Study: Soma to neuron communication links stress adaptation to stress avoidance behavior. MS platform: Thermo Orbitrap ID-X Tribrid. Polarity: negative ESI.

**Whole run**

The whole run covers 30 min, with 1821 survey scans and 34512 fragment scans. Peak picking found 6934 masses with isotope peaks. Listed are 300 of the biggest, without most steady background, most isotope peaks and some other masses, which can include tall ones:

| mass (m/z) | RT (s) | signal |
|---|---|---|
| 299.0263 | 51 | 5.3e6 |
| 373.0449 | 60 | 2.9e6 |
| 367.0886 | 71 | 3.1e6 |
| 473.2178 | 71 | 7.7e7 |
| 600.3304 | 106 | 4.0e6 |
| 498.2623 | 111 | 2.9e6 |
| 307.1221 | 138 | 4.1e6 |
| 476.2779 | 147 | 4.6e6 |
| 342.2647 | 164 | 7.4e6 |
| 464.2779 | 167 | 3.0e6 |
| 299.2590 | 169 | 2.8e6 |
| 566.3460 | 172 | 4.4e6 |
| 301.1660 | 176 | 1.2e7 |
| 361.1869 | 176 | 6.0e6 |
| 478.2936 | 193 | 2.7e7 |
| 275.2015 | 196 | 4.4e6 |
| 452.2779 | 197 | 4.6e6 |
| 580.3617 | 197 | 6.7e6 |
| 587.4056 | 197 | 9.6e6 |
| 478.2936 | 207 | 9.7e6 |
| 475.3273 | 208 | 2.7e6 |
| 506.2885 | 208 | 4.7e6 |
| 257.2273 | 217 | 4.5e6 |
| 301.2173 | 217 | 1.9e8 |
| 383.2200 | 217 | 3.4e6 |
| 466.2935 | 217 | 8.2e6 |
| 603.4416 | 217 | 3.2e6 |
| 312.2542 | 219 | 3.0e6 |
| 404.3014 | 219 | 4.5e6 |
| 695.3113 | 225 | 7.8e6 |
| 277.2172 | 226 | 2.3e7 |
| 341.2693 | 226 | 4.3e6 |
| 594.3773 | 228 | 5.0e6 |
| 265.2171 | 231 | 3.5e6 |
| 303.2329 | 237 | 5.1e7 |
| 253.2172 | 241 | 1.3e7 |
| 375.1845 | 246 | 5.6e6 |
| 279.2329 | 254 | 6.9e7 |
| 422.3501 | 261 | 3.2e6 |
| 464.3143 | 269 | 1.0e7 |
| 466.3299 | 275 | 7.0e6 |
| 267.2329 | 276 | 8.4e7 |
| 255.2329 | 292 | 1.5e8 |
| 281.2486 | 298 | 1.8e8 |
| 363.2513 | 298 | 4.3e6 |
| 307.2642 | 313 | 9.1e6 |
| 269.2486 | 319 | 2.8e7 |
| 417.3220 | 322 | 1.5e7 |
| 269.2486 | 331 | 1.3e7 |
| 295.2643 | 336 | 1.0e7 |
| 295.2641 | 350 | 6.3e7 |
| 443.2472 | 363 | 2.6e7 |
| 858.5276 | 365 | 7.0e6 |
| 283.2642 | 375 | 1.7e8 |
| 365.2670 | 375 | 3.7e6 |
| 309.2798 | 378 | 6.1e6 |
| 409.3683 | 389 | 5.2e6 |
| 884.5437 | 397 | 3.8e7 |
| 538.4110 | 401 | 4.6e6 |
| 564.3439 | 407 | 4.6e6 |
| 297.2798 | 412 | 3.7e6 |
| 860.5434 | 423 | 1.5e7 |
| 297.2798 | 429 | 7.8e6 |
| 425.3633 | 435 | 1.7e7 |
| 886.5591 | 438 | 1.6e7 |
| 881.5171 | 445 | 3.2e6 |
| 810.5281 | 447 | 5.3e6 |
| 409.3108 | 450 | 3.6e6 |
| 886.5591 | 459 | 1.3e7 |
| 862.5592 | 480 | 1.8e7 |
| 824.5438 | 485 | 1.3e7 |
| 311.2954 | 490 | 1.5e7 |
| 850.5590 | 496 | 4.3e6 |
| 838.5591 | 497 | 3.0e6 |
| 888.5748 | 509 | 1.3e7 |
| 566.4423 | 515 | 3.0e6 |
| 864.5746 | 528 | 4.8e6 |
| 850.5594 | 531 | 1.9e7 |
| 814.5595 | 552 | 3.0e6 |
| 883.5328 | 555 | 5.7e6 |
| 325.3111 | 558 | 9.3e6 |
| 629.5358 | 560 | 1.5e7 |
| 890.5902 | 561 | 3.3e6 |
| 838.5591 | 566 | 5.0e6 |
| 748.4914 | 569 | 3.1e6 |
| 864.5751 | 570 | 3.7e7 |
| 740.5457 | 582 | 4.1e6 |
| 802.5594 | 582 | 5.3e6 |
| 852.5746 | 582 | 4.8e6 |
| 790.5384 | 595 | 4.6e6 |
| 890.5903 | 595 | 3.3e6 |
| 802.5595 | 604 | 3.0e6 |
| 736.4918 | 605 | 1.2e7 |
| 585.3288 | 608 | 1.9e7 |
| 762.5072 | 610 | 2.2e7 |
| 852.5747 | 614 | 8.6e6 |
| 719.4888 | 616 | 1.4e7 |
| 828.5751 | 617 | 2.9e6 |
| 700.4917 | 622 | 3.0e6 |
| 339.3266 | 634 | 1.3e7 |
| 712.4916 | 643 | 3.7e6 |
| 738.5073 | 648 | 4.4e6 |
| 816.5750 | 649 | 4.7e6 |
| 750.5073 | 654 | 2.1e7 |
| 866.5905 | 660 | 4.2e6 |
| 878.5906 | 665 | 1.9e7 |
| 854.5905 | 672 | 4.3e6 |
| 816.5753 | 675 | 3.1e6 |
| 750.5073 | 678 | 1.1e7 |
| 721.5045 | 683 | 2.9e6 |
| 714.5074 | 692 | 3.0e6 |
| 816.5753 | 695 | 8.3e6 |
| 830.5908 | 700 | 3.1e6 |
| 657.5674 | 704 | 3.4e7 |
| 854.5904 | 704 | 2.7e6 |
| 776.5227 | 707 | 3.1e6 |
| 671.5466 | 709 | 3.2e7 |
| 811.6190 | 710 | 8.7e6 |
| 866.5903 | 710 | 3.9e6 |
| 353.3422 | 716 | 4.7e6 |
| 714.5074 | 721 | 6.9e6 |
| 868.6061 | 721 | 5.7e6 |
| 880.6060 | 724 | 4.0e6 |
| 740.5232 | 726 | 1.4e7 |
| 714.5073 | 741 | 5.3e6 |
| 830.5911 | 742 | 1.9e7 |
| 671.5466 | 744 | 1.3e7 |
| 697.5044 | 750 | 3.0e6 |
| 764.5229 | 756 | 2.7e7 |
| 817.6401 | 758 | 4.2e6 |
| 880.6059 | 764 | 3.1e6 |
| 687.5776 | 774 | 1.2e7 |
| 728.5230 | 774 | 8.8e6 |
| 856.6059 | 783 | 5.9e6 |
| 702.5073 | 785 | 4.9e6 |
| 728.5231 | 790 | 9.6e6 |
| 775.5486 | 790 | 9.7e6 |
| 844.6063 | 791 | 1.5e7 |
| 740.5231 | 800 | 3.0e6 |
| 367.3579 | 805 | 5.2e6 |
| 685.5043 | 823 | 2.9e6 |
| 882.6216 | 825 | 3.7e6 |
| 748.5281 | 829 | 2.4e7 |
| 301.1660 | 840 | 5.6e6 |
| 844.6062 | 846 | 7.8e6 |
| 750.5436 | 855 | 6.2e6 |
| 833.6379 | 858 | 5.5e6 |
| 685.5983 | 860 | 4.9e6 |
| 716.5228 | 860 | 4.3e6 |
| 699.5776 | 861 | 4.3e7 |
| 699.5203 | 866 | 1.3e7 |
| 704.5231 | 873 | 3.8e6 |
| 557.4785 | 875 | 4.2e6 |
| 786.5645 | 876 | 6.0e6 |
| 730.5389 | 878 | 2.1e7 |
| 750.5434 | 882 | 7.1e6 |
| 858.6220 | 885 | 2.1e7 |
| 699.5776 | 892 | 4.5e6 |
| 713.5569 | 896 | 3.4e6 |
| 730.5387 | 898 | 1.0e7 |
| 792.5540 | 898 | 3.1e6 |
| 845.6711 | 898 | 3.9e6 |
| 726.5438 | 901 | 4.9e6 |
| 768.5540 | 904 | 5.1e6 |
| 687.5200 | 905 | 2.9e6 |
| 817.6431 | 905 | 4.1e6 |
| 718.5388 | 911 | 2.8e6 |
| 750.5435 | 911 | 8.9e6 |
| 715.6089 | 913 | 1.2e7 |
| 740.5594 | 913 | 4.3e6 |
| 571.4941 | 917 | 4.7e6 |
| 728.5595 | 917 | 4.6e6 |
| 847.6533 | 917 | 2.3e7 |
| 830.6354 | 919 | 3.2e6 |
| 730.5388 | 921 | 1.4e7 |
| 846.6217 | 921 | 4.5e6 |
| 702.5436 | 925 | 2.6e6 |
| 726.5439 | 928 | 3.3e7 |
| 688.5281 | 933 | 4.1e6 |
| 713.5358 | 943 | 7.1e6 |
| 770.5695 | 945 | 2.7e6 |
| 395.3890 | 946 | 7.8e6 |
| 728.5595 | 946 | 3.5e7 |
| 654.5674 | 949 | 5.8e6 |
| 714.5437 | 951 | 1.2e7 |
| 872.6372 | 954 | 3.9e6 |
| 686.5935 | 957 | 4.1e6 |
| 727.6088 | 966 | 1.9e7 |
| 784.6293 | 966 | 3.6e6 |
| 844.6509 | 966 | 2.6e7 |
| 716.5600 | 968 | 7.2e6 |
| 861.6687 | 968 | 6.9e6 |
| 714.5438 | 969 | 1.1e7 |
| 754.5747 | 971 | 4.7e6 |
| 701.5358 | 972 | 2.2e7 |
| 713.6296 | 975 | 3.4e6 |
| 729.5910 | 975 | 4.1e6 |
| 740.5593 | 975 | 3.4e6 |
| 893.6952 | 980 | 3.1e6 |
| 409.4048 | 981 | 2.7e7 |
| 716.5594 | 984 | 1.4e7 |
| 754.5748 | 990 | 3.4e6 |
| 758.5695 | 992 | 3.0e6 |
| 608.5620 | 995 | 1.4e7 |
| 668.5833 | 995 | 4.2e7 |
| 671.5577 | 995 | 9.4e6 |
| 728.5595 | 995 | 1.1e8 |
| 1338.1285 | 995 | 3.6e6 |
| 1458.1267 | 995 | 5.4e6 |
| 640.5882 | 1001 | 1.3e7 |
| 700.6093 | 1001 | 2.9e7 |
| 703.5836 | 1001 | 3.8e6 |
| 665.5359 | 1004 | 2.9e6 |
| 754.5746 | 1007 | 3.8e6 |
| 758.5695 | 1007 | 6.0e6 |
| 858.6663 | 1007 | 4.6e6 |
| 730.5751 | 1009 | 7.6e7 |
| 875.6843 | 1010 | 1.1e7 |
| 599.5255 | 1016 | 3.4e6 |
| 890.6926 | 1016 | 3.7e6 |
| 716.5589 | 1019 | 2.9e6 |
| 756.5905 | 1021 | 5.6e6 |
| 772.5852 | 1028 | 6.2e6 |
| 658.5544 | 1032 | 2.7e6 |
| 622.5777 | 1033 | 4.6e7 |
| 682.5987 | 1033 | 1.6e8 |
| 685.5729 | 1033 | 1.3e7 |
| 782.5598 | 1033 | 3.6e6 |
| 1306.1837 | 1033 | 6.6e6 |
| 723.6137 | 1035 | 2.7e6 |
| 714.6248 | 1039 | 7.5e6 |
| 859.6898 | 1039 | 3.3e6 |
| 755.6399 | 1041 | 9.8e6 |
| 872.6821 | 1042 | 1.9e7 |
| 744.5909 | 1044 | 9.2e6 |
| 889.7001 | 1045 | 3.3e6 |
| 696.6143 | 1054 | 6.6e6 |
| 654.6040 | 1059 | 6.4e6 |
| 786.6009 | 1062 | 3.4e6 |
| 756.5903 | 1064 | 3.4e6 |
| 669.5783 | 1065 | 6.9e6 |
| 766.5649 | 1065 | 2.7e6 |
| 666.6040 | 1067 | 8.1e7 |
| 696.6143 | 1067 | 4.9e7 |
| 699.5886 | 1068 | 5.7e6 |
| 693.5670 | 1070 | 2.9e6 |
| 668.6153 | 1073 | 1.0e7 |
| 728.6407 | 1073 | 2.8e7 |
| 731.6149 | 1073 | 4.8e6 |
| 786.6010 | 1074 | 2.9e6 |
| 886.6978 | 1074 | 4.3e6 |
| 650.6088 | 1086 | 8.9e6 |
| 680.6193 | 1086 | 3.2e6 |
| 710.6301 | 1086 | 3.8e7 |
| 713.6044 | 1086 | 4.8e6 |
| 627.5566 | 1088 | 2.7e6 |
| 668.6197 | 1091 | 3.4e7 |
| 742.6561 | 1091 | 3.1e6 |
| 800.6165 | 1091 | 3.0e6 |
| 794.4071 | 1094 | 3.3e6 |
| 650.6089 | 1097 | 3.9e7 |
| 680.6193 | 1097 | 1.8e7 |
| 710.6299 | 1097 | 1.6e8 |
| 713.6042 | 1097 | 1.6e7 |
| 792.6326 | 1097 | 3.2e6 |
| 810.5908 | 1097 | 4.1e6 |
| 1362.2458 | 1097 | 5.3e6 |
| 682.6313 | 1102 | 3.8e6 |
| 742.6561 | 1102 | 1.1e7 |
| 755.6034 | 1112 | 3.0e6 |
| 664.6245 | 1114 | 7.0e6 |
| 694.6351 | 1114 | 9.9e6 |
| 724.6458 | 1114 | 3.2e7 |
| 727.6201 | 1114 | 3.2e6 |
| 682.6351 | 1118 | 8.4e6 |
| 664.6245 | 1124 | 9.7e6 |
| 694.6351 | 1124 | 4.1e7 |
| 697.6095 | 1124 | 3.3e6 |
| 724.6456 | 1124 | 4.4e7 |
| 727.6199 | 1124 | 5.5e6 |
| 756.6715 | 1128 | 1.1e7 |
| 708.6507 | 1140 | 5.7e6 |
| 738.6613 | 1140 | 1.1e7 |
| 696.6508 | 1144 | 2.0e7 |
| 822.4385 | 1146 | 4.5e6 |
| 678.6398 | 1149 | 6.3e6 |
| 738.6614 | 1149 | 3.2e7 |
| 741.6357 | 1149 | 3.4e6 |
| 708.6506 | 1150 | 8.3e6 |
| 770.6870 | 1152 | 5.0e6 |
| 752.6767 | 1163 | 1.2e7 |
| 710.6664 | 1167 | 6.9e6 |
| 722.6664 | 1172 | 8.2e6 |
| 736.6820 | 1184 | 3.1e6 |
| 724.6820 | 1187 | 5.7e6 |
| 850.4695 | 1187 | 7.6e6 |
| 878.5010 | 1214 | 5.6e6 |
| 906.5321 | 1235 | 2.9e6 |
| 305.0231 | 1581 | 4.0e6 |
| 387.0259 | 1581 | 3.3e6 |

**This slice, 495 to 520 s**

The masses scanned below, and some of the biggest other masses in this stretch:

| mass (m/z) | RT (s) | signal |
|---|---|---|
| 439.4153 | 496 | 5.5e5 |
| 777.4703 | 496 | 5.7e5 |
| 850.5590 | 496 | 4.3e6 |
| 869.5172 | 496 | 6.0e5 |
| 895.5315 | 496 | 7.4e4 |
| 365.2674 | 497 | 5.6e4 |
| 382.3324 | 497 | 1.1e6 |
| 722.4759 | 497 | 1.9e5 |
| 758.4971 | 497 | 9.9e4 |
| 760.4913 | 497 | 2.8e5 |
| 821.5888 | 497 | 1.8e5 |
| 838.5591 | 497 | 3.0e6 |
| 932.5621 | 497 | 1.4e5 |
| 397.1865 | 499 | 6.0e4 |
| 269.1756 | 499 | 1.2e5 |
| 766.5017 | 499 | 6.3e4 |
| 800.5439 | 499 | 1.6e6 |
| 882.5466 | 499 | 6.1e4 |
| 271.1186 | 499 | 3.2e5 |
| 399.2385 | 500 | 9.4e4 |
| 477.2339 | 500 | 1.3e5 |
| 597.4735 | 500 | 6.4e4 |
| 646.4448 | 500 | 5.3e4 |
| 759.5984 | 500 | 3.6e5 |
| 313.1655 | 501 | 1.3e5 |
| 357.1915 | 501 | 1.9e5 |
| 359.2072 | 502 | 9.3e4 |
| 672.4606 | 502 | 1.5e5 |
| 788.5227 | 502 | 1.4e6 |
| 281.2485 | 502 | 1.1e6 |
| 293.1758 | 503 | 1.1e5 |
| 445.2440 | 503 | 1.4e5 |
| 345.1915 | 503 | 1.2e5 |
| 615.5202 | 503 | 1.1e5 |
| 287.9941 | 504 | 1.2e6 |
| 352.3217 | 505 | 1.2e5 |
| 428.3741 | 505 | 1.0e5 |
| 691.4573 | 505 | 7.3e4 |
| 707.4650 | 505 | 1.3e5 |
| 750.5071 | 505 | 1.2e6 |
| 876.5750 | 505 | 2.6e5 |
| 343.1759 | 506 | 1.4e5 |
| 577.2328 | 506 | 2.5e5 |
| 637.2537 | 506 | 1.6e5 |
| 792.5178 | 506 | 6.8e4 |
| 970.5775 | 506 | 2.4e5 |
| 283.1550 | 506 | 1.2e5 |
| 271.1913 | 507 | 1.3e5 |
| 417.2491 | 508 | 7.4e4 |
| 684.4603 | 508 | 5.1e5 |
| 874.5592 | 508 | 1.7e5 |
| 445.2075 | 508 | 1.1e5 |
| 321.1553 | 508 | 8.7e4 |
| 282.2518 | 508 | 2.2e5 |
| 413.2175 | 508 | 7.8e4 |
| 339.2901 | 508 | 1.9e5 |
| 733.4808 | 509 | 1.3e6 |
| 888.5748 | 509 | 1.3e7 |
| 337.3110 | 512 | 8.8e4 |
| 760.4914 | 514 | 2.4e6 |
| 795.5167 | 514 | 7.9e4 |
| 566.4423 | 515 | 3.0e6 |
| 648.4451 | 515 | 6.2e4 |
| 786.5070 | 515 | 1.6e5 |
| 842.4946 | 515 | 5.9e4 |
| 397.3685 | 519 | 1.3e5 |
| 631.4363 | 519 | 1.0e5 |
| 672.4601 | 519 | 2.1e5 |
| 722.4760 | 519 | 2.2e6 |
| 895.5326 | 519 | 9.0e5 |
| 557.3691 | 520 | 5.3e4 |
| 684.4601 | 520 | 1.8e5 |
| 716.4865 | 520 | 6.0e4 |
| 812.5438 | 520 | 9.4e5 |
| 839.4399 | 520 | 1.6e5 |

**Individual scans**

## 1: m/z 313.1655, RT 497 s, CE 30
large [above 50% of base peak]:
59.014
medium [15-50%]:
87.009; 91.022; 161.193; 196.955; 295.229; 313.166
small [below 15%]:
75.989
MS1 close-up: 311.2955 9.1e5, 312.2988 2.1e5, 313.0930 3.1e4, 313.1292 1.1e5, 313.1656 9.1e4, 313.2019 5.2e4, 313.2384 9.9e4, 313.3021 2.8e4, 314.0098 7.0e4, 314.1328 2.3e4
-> Ion formula C16H25O6-; adduct and structure open. A better scan would help confirm this. The spectrum may be mixed.
Annotated peaks:
- 59.014 C2H3O2-
- 87.009 C3H3O3-
- 313.166 C16H25O6- precursor

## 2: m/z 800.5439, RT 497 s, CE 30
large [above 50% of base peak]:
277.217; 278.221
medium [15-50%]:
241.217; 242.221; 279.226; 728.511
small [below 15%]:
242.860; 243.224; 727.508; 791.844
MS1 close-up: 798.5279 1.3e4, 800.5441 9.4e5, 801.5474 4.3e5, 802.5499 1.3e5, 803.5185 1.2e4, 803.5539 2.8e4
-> [M+HCOO]- of PC 34:3, C42H78NO8P.

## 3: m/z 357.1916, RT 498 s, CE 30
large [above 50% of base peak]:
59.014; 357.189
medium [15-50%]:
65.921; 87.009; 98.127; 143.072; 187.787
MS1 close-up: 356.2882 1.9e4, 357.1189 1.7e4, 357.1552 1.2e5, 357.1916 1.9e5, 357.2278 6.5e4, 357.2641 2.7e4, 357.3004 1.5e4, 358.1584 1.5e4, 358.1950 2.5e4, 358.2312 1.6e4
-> No confident match or formula. The spectrum may be mixed.

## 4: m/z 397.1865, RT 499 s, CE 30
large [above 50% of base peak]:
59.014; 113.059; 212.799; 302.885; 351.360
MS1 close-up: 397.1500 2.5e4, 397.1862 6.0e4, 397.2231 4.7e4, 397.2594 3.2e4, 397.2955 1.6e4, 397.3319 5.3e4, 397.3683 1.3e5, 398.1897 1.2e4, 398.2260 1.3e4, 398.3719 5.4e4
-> Tentative composition C20H29O8-. This ion alone may not settle the call. The spectrum may be mixed.

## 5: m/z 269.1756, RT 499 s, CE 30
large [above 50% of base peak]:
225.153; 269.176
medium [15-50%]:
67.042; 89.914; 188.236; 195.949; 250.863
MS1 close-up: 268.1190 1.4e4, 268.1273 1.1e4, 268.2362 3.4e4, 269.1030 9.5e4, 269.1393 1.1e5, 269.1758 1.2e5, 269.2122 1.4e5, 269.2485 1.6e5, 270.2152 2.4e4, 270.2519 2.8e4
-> Tentative composition C15H25O4-. The spectrum may be mixed.

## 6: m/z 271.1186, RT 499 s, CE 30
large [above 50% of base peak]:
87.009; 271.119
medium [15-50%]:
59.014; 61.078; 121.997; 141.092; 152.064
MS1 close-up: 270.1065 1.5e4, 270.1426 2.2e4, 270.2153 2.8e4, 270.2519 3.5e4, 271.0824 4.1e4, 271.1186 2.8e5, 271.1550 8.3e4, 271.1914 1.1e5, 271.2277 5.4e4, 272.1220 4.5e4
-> Ion formula C13H19O6-; adduct and structure open. A better scan would help confirm this. The spectrum may be mixed.
Annotated peaks:
- 59.014 C2H3O2-
- 87.009 C3H3O3- (loss of C10H16O3)
- 141.092 C8H13O2- (loss of C5H6O4)
- 271.119 C13H19O6- precursor

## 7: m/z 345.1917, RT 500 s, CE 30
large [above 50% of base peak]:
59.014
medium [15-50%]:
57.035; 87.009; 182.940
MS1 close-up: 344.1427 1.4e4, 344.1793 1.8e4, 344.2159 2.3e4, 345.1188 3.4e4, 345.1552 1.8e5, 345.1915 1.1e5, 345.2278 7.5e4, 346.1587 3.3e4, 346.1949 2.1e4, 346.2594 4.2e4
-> Tentative composition C17H29O7-. The spectrum may be mixed.
Annotated peaks:
- 57.035 C3H5O-
- 59.014 C2H3O2-
- 87.009 C3H3O3-

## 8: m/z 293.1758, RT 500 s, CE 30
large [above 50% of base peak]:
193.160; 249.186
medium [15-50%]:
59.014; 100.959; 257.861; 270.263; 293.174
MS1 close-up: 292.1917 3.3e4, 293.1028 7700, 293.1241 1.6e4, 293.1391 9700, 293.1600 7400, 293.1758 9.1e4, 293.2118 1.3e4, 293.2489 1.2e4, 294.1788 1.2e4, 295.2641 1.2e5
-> Tentative composition C17H25O4-.
Annotated peaks:
- 59.014 C2H3O2-
- 193.160 C13H21O- (loss of C4H4O3)
- 249.186 C16H25O2- (loss of CO2)
- 293.174 C17H25O4- precursor

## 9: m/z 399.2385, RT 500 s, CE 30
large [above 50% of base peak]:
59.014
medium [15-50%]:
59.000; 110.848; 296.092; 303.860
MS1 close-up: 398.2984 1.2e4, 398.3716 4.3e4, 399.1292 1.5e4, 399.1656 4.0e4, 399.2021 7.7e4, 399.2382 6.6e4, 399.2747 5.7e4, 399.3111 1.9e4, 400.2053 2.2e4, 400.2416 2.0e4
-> Tentative composition C21H35O7-. The spectrum may be mixed.

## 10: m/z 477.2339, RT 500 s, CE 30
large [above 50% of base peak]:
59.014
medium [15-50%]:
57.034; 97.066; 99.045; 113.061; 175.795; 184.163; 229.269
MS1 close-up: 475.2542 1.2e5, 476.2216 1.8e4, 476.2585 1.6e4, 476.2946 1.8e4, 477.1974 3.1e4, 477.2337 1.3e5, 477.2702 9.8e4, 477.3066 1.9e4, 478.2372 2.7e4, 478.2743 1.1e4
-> Tentative composition C22H37O11-. The spectrum may be mixed.
Annotated peaks:
- 57.034 C3H5O-
- 59.014 C2H3O2-
- 97.066 C6H9O-
- 99.045 C5H7O2-
- 113.061 C6H9O2-

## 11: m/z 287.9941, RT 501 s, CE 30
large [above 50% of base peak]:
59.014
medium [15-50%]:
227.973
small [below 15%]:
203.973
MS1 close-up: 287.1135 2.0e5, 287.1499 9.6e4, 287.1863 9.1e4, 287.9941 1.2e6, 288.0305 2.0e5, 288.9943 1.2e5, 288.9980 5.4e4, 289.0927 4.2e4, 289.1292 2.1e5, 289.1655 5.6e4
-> Neutral losses: C2H4O2 to 227.973. Formula candidates: C8H8N3O5P2-, score 0.63; C6H11NO8PS-, score 0.32. The first would be C8H9N3O5P2 as [M-H]-. Under C8H8N3O5P2-: fragment formulas: 227.973 C6H4N3O3P2-, 203.973 C4H4N3O3P2-, 59.014 C2H3O2-.

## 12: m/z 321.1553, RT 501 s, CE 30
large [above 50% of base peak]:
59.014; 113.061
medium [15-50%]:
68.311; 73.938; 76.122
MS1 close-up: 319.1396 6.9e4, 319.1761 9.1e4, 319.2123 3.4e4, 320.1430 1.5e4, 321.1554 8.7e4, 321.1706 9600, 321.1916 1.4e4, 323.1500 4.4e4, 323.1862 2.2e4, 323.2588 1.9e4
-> Ion formula C14H25O8-; adduct and structure open.
Annotated peaks:
- 59.014 C2H3O2-
- 113.061 C6H9O2-

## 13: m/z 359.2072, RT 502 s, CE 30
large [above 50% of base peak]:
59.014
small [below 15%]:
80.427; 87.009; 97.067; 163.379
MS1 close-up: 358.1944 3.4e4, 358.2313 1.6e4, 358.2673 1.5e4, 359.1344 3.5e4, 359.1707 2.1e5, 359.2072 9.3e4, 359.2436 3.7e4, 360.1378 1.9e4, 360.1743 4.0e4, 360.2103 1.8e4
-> Ion formula C18H31O7-; adduct and structure open. The spectrum may be mixed.
Annotated peaks:
- 59.014 C2H3O2-
- 87.009 C3H3O3-
- 97.067 C6H9O-

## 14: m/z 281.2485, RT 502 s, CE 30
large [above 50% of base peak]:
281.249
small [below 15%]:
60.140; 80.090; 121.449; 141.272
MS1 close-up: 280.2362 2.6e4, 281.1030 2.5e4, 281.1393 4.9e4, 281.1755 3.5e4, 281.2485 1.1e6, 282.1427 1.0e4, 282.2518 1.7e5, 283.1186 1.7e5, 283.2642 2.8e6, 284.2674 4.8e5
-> Tentative composition C18H33O2-. A better scan would help confirm this.

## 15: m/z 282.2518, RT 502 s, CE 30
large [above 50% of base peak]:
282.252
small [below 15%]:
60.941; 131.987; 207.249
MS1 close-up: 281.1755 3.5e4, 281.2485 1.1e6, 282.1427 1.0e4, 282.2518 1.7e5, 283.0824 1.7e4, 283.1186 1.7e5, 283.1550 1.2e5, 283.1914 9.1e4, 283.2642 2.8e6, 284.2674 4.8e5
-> Tentative composition C18H33O2-. What was isolated is the M+1 isotope of that ion.

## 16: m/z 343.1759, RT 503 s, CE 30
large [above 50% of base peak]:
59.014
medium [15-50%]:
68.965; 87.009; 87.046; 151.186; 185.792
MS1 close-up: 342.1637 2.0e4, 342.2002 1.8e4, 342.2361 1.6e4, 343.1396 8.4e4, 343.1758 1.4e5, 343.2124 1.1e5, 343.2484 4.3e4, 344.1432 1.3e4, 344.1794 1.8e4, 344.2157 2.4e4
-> Tentative composition C17H27O7-. The spectrum may be mixed.
Annotated peaks:
- 59.014 C2H3O2-
- 87.009 C3H3O3-
- 87.046 C4H7O2-

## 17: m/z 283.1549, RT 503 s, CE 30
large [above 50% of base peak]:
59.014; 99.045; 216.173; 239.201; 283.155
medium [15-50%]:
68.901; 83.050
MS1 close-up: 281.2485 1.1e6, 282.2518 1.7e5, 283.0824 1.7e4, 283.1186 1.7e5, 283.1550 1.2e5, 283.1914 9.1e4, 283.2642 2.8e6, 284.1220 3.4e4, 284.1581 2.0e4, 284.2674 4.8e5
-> Tentative composition C15H23O5-. The spectrum may be mixed.
Annotated peaks:
- 59.014 C2H3O2-
- 83.050 C5H7O-
- 99.045 C5H7O2- (loss of C10H16O3)
- 283.155 C15H23O5- precursor

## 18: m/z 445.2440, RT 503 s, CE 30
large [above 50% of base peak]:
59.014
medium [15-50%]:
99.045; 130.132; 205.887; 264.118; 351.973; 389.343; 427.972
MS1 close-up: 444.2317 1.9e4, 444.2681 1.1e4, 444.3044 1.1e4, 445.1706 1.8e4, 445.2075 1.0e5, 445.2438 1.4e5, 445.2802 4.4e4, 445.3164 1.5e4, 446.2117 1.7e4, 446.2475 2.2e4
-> Tentative composition C22H37O9-. A better scan would help confirm this. The spectrum may be mixed.
Annotated peaks:
- 59.014 C2H3O2-
- 99.045 C5H7O2-

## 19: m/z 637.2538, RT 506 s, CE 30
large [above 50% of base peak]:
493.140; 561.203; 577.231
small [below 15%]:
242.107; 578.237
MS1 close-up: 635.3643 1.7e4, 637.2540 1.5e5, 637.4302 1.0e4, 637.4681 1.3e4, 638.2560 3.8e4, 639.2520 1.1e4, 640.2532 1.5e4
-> Level 4: C27H35F2N8O8-.
Annotated peaks:
- 242.107 C6H14F2N5O3-
- 493.140 C19H19F2N8O6- (loss of C8H16O2)
- 561.203 C24H27F2N8O6- (loss of C3H8O2)
- 577.231 C25H32FN7O8-•

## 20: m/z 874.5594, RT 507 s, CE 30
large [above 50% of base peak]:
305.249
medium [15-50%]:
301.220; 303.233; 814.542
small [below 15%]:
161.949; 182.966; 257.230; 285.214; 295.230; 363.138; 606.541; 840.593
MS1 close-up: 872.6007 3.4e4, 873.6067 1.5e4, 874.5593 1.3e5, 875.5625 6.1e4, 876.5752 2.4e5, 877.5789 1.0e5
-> [M+HCOO]- of PC 20:4_20:4, C48H80NO8P (rule-based lipid annotation).
Annotated peaks:
- 303.233 C20H31O2-
- 305.249 C20H33O2-
- 363.138 C26H19O2-

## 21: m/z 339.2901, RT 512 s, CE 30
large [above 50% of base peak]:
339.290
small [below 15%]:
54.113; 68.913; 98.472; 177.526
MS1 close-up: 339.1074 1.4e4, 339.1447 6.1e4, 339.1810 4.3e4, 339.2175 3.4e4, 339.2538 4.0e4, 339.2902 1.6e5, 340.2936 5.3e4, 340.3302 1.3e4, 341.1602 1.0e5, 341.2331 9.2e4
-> Tentative composition C21H39O3-. A better scan would help confirm this. The spectrum may be mixed.

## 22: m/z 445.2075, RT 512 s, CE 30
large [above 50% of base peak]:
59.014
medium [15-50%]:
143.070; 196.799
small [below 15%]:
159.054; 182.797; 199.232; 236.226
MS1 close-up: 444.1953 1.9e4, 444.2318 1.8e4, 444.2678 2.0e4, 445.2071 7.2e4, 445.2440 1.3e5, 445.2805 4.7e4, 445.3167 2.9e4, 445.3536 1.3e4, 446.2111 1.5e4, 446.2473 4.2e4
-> Tentative composition C21H33O10-. A better scan would help confirm this. The spectrum may be mixed.
Annotated peaks:
- 59.014 C2H3O2-

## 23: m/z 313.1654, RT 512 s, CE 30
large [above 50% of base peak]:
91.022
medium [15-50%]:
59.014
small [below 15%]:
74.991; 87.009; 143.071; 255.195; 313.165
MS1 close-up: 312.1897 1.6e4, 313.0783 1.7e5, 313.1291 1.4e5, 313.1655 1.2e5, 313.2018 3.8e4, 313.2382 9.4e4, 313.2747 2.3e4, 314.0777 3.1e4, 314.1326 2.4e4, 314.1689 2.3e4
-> Tentative composition C16H25O6-. A better scan would help confirm this. Much of the strong signal is not assigned to this ion. The spectrum may be mixed.

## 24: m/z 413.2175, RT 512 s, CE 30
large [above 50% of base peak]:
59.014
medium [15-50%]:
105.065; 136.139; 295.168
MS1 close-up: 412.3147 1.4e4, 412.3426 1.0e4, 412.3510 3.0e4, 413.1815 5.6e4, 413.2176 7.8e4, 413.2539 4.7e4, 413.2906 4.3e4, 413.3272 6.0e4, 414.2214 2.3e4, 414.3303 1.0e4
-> Tentative composition C21H33O8-. The spectrum may be mixed.
Annotated peaks:
- 59.014 C2H3O2-

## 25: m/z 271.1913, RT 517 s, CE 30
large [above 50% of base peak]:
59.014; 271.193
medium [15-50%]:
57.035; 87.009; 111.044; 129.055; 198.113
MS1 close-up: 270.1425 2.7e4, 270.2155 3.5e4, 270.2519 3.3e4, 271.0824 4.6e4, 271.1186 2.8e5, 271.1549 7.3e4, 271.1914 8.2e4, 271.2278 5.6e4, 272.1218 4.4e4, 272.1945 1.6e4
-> Tentative composition C15H27O4-. The spectrum may be mixed.
Annotated peaks:
- 57.035 C3H5O-
- 59.014 C2H3O2-
- 87.009 C3H3O3- (loss of C12H24O)
- 111.044 C6H7O2- (loss of C9H20O2)
- 129.055 C6H9O3- (loss of C9H18O)
- 271.193 C15H27O4- precursor

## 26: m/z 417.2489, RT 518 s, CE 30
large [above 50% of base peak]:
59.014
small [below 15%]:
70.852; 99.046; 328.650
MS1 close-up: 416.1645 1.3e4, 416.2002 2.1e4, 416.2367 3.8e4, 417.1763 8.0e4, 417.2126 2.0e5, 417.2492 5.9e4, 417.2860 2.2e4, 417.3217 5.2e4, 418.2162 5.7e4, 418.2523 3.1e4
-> Ion formula C21H37O8-; adduct and structure open. The spectrum may be mixed.
Annotated peaks:
- 59.014 C2H3O2-
- 99.046 C5H7O2-

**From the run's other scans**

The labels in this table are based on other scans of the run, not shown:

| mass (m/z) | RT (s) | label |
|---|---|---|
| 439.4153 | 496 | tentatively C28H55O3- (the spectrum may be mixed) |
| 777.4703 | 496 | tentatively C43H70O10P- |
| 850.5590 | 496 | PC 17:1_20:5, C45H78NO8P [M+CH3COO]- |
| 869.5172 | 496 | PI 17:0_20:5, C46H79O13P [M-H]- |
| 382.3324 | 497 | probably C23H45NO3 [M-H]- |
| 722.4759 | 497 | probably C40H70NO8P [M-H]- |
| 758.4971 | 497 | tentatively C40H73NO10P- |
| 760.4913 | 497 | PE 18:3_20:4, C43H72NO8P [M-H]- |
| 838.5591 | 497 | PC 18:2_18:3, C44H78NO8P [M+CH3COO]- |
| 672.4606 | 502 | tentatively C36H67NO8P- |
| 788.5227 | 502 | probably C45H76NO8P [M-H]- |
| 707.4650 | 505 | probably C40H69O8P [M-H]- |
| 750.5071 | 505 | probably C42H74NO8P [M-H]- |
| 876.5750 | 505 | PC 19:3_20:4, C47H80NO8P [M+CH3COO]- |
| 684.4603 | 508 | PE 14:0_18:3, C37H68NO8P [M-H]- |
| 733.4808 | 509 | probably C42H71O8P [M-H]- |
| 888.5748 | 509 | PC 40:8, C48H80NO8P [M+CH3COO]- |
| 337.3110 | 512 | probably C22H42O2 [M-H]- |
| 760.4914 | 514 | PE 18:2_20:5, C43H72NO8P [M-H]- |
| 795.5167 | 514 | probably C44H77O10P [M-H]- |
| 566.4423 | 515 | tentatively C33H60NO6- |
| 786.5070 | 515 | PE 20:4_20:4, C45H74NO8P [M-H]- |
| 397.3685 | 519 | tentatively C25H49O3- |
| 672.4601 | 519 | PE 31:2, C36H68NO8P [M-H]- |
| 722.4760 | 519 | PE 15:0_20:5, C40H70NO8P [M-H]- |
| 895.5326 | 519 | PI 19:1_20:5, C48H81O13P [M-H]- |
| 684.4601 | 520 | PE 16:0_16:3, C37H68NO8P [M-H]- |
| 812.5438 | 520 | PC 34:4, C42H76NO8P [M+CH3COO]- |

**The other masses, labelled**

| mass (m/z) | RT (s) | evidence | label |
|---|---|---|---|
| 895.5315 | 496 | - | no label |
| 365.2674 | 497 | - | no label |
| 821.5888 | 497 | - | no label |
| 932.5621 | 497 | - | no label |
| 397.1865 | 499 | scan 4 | tentatively C20H29O8- (the spectrum may be mixed) |
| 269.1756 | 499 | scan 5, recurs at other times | tentatively C15H25O4- (the spectrum may be mixed) (perhaps background, or a peak's tail) |
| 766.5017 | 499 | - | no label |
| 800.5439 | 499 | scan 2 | likely PC 34:3, C42H78NO8P [M+HCOO]- |
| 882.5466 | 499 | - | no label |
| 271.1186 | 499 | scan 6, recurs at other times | probably C13H19O6- (the spectrum may be mixed) (perhaps background, or a peak's tail) |
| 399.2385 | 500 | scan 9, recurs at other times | tentatively C21H35O7- (the spectrum may be mixed) (perhaps background, or a peak's tail) |
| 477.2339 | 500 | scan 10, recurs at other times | tentatively C22H37O11- (the spectrum may be mixed) (perhaps background, or a peak's tail) |
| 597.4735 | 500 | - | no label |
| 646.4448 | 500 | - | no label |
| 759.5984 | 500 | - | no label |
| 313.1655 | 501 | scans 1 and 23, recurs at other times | probably C16H25O6- (the spectrum may be mixed) (perhaps background, or a peak's tail) |
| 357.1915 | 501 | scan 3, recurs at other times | no label (perhaps background, or a peak's tail) |
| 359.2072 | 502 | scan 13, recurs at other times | C18H31O7- (the spectrum may be mixed) (perhaps background, or a peak's tail) |
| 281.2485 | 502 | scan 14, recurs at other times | tentatively C18H33O2- (perhaps background, or a peak's tail) |
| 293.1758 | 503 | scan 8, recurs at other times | tentatively C17H25O4- (perhaps background, or a peak's tail) |
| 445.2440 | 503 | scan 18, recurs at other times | tentatively C22H37O9- (the spectrum may be mixed) (perhaps background, or a peak's tail) |
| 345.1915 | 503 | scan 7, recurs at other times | tentatively C17H29O7- (the spectrum may be mixed) (perhaps background, or a peak's tail) |
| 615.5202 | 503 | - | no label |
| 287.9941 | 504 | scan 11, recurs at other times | no label (perhaps background, or a peak's tail) |
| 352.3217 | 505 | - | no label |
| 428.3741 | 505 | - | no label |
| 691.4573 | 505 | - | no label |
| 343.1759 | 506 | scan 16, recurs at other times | tentatively C17H27O7- (the spectrum may be mixed) (perhaps background, or a peak's tail) |
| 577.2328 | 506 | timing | probably an in-source fragment of the molecule that gives 637.2537 (C27H35F2N8O8-) |
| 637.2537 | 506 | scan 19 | C27H35F2N8O8- |
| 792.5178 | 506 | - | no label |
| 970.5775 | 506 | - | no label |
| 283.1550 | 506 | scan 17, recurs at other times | tentatively C15H23O5- (the spectrum may be mixed) (perhaps background, or a peak's tail) |
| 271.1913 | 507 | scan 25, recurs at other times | tentatively C15H27O4- (the spectrum may be mixed) (perhaps background, or a peak's tail) |
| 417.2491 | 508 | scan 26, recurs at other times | C21H37O8- (the spectrum may be mixed) (perhaps background, or a peak's tail) |
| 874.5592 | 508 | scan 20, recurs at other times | PC 20:4_20:4, C48H80NO8P [M+HCOO]- (perhaps background, or a peak's tail) |
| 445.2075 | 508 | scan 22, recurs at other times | tentatively C21H33O10- (the spectrum may be mixed) (perhaps background, or a peak's tail) |
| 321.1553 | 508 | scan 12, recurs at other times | C14H25O8- (perhaps background, or a peak's tail) |
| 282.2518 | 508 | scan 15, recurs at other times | perhaps an isotope peak of C18H33O2- (perhaps background, or a peak's tail) |
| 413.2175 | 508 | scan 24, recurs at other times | tentatively C21H33O8- (the spectrum may be mixed) (perhaps background, or a peak's tail) |
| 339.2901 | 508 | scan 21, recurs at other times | tentatively C21H39O3- (the spectrum may be mixed) (perhaps background, or a peak's tail) |
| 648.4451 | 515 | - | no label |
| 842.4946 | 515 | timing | probably [M-H+CH3COONa]- of the molecule that gives 760.4914 (PE 18:2_20:5) |
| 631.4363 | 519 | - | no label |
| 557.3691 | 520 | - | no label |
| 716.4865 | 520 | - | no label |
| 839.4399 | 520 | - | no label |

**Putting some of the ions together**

- At 514 s, 2 masses probably come from one molecule, PE 18:2_20:5 (C43H72NO8P): 760.4914 [M-H]- and 842.4946 [M-H+CH3COONa]-.